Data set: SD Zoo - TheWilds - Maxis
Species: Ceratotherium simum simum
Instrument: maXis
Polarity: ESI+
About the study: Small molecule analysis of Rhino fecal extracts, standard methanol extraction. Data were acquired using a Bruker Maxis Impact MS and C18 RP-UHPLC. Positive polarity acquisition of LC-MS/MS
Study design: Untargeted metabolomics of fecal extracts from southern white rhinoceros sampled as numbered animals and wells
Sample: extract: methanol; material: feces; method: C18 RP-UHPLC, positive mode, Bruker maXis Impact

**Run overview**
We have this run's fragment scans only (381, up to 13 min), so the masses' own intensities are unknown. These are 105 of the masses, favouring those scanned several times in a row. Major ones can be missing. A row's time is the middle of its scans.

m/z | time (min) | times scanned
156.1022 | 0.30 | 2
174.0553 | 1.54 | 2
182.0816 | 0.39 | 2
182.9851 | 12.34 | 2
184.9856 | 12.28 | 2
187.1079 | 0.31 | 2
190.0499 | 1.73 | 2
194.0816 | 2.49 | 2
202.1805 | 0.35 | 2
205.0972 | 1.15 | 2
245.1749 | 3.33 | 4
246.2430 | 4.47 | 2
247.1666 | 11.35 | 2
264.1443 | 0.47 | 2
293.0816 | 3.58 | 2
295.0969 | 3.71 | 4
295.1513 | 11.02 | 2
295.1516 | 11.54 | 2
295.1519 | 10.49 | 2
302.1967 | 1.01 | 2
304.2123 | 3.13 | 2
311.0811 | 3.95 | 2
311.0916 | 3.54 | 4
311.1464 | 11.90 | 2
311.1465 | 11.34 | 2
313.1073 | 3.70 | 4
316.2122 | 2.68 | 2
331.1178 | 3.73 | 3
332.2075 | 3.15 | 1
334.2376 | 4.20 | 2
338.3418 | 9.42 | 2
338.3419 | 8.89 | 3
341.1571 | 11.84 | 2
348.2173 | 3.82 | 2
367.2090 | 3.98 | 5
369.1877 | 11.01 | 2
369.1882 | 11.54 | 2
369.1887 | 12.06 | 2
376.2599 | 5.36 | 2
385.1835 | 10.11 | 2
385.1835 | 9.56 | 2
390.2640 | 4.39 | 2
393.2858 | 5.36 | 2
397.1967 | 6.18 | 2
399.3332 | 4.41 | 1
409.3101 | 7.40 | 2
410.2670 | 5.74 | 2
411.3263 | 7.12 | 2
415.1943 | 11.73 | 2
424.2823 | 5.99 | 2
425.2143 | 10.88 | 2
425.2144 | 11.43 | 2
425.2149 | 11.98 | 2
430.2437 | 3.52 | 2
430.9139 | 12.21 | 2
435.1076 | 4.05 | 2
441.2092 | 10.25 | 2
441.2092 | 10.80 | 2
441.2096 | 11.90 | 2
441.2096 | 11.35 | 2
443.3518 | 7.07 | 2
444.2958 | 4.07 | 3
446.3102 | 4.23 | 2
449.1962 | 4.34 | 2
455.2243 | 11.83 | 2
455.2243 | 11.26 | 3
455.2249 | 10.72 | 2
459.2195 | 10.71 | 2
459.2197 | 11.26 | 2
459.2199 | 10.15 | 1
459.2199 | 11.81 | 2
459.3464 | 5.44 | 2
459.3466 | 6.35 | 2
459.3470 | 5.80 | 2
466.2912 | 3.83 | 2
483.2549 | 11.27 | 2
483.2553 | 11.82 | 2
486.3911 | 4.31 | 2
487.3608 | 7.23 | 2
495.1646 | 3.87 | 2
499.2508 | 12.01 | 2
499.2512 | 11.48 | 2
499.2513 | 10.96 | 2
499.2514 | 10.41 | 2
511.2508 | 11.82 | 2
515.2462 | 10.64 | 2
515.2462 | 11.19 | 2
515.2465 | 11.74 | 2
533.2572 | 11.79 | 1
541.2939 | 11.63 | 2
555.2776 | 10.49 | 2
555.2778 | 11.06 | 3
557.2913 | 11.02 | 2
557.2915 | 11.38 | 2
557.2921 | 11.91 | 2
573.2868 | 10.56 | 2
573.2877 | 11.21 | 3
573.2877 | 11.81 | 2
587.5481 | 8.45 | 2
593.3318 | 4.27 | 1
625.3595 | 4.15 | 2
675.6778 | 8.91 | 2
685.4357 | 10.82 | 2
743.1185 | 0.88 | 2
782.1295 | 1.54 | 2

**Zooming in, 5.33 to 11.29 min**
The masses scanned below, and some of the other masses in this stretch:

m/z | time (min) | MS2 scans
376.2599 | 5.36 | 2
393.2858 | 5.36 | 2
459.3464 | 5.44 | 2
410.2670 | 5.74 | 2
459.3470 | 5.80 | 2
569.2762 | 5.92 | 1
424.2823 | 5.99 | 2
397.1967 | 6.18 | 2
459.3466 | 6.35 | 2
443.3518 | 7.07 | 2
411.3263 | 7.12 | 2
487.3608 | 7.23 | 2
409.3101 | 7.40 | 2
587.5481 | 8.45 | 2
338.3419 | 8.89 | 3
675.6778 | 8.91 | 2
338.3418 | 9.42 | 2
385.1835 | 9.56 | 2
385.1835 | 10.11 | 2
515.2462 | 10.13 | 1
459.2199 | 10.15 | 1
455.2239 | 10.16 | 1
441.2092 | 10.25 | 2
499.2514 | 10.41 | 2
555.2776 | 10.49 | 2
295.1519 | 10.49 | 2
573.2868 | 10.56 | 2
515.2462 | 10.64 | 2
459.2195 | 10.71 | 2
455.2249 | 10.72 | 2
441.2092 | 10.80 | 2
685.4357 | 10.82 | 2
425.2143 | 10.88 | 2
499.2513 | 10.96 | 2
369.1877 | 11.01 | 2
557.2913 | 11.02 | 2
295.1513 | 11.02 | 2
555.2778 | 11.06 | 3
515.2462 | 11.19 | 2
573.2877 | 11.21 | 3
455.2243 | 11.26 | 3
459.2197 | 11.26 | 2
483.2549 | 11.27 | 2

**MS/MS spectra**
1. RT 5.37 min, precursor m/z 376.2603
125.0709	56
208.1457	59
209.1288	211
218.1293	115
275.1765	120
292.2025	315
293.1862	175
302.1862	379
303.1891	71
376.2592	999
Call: Fragments: 302.1862 C17H24N3O2+, 293.1862 C16H25N2O3+, 292.2025 C16H26N3O2+, 275.1765 C16H23N2O2+, 218.1293 C12H16N3O+, 209.1288 C11H17N2O2+. [M+H]+ of C21H33N3O3, probably CC(C)(C)C(=O)Nc1cc(NC(=O)C(C)(C)C)cc(NC(=O)C(C)(C)C)c1. Estimated probability 0.71. Likely class: Benzene and substituted derivatives.
Candidates for C21H33N3O3 [M+H]+, with the chance of each:
- CC(C)(C)C(=O)Nc1cc(NC(=O)C(C)(C)C)cc(NC(=O)C(C)(C)C)c1: 0.71
- other: 0.29

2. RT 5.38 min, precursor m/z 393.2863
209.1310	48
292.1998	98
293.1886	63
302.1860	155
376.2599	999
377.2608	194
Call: Appears at about the same time as scan 1, and the two masses fit one molecule, C21H33N3O3, as [M+H]+ there and [M+NH4]+ here. Losses from the precursor: NH3 to 376.2599. [M+NH4]+ of C21H33N3O3; best candidate, uncertain: CC(C)(C)C(=O)Nc1cc(NC(=O)C(C)(C)C)cc(NC(=O)C(C)(C)C)c1. Estimated probability 0.67. Likely class: Benzene and substituted derivatives.
Candidates for C21H33N3O3 [M+NH4]+, with the chance of each:
- CC(C)(C)C(=O)Nc1cc(NC(=O)C(C)(C)C)cc(NC(=O)C(C)(C)C)c1: 0.67
- N-[3,5-bis(2-methylbutanoylamino)phenyl]-2-methylbutanamide, CCC(C)C(=O)Nc1cc(NC(=O)C(C)CC)cc(NC(=O)C(C)CC)c1: 0.05
- other: 0.28

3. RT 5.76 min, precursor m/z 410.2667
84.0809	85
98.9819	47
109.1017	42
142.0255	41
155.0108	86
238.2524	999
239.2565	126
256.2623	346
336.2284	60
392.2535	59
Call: Tentative composition C19H41NO6P+. A better scan would help confirm this.

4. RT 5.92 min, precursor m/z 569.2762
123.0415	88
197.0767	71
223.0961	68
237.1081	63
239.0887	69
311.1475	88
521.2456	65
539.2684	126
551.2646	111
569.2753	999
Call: Losses from the precursor: CH2O to 539.2684. Fragment formulas: 551.2646 C33H35N4O4+, 539.2684 C32H35N4O4+. Tentative composition C33H37N4O5+. Estimated probability 0.55. Likely class: Tetrapyrroles and derivatives.

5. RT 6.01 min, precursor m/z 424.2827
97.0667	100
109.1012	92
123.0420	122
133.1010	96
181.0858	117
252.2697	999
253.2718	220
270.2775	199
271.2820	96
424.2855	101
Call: Tentatively the lipid LPE O-15:1 (C20H42NO6P, [M+H]+). A better scan would help confirm this. Estimated probability 0.80.

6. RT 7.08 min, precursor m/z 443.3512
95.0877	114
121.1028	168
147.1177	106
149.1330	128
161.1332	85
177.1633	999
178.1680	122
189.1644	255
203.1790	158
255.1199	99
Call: Small ions: 161.1332 C12H17+, 149.1330 C11H17+, 147.1177 C11H15+. No formula scored well. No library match.

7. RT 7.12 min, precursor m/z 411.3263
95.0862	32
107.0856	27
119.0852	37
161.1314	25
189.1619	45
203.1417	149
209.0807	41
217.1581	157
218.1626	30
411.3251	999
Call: Assigned product ions: 119.0852 C9H11+, 107.0856 C8H11+, 95.0862 C7H11+. Tentative composition C28H43O2+.

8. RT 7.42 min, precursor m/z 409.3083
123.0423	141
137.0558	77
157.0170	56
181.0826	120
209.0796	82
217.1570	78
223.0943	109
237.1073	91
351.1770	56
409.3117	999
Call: Tentative composition C28H41O2+. A better scan would help confirm this.

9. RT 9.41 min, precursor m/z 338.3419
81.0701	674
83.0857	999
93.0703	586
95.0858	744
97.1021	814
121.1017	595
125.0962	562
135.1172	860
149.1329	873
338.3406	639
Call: Fragments: 149.1329 C11H17+, 83.0857 C6H11+. C22H44NO+; most likely C22H43NO as [M+H]+. No structure assigned. Estimated probability 0.95.

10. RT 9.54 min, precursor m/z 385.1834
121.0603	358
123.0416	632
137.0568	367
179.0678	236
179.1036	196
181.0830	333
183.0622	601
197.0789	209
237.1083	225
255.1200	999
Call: No formula scored well. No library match.

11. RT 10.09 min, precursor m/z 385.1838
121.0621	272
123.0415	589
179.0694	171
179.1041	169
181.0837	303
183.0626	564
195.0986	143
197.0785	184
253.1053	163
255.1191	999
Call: Fragments: 253.1053 C11H18NaO5+, 197.0785 C8H14NaO4+, 183.0626 C7H12NaO4+, 181.0837 C8H14NaO3+, 179.1041 C9H16NaO2+, 121.0621 C6H10NaO+. Tentative composition C17H30NaO8+. Estimated probability 0.60.

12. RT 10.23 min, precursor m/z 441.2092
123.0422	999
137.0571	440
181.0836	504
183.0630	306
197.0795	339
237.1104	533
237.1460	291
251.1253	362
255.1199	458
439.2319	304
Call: C20H34NaO9+; most likely C20H34O9 as [M+Na]+. No structure assigned. A better scan would help confirm this. Estimated probability 0.81.

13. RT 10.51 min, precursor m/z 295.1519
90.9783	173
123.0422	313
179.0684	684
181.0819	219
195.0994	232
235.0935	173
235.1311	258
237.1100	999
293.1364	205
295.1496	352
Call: Losses from the precursor: C2H4O2 to 235.1311. Assigned product ions: 237.1100 C11H18NaO4+, 235.1311 C12H20NaO3+, 195.0994 C9H16NaO3+, 179.0684 C8H12NaO3+. Tentative composition C14H24NaO5+. Estimated probability 0.80.
Candidates for C14H24O5 [M+Na]+, with the chance of each:
- 1,2-bis[(4S)-2,2-dimethyl-1,3-dioxolan-4-yl]but-3-en-2-ol, C=CC(O)(CC1COC(C)(C)O1)C1COC(C)(C)O1: 0.16
- other: 0.84

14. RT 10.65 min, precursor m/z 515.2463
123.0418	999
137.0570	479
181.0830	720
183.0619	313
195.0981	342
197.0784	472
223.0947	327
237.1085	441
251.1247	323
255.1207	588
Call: Tentative composition C21H35N6O9+. The call may need more than this one scan. Estimated probability 0.79.

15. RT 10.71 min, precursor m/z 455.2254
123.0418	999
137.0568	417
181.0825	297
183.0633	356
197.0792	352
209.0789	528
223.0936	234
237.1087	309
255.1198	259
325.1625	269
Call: C21H36NaO9+; most likely C21H36O9 as [M+Na]+. No structure assigned. Estimated probability 0.89.

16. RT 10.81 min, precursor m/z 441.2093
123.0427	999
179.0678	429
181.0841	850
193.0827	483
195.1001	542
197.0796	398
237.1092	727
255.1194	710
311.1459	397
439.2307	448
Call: No formula scored well. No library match.

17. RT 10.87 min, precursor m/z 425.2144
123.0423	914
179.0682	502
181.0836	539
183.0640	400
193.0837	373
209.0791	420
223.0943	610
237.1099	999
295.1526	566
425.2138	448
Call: Fragment formulas: 237.1099 C11H18NaO4+, 223.0943 C10H16NaO4+. C20H34NaO8+; most likely C20H34O8 as [M+Na]+. No structure assigned. Estimated probability 0.90.

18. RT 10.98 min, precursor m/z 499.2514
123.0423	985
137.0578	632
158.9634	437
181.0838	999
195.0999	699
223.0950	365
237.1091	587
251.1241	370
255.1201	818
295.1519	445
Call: Tentative composition C23H40NaO10+. A better scan would help confirm this. Estimated probability 0.70.

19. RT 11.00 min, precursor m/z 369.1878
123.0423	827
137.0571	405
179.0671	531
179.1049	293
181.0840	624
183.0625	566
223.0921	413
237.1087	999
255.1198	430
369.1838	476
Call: Tentative composition C17H30NaO7+. Another ion of the same compound would help confirm this. Estimated probability 0.77.

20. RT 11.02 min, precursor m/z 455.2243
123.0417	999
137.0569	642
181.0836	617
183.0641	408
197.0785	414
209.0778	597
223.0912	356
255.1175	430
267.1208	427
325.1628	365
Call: Peaks explained: 325.1628 C15H26NaO6+, 267.1208 C12H20NaO5+, 197.0785 C8H14NaO4+, 183.0641 C7H12NaO4+, 181.0836 C8H14NaO3+, 137.0569 C6H10NaO2+. C21H36NaO9+; most likely C21H36O9 as [M+Na]+. No structure assigned. Estimated probability 0.82.

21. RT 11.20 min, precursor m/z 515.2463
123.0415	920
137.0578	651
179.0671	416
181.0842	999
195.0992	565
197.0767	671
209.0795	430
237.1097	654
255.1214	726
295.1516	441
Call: Tentative composition C21H35N6O9+. The call may need more than this one scan. Estimated probability 0.76.

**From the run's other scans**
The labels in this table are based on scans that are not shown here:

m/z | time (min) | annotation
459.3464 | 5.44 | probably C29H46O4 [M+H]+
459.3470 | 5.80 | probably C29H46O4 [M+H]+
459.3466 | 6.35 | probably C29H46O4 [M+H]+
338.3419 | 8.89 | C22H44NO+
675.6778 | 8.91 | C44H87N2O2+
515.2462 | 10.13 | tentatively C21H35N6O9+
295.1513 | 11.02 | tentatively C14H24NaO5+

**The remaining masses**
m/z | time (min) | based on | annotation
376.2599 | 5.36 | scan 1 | likely CC(C)(C)C(=O)Nc1cc(NC(=O)C(C)(C)C)cc(NC(=O)C(C)(C)C)c1, C21H33N3O3 [M+H]+, usually a lab contaminant
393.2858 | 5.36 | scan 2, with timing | probably [M+NH4]+ of the molecule that gives 376.2599 (C21H33N3O3), usually a lab contaminant
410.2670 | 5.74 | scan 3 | tentatively C19H41NO6P+
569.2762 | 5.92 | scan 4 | tentatively C33H37N4O5+
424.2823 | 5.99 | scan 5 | tentatively LPE O-15:1, C20H42NO6P [M+H]+
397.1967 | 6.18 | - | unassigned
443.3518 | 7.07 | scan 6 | unassigned
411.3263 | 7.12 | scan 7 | tentatively C28H43O2+
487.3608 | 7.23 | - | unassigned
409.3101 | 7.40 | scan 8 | tentatively C28H41O2+
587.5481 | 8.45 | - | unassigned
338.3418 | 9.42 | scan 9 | probably C22H43NO [M+H]+
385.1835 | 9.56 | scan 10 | unassigned
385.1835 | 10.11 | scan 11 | tentatively C17H30NaO8+
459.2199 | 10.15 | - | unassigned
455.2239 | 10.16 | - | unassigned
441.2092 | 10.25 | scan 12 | probably C20H34O9 [M+Na]+
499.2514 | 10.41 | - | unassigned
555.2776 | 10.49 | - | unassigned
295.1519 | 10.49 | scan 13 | tentatively C14H24NaO5+
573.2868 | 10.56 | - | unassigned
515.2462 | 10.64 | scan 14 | tentatively C21H35N6O9+
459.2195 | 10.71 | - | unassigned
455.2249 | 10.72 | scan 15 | probably C21H36O9 [M+Na]+
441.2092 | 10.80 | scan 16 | unassigned
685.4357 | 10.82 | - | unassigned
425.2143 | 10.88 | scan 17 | probably C20H34O8 [M+Na]+
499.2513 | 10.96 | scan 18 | tentatively C23H40NaO10+
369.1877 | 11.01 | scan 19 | tentatively C17H30NaO7+
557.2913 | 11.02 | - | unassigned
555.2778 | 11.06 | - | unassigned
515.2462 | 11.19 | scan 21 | tentatively C21H35N6O9+
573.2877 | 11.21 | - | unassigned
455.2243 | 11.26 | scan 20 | probably C21H36O9 [M+Na]+
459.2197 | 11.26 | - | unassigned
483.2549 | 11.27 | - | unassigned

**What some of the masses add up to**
- At 5.36 min, 2 masses probably come from one molecule, likely CC(C)(C)C(=O)Nc1cc(NC(=O)C(C)(C)C)cc(NC(=O)C(C)(C)C)c1 (C21H33N3O3), usually a lab contaminant: 376.2599 [M+H]+ and 393.2858 [M+NH4]+.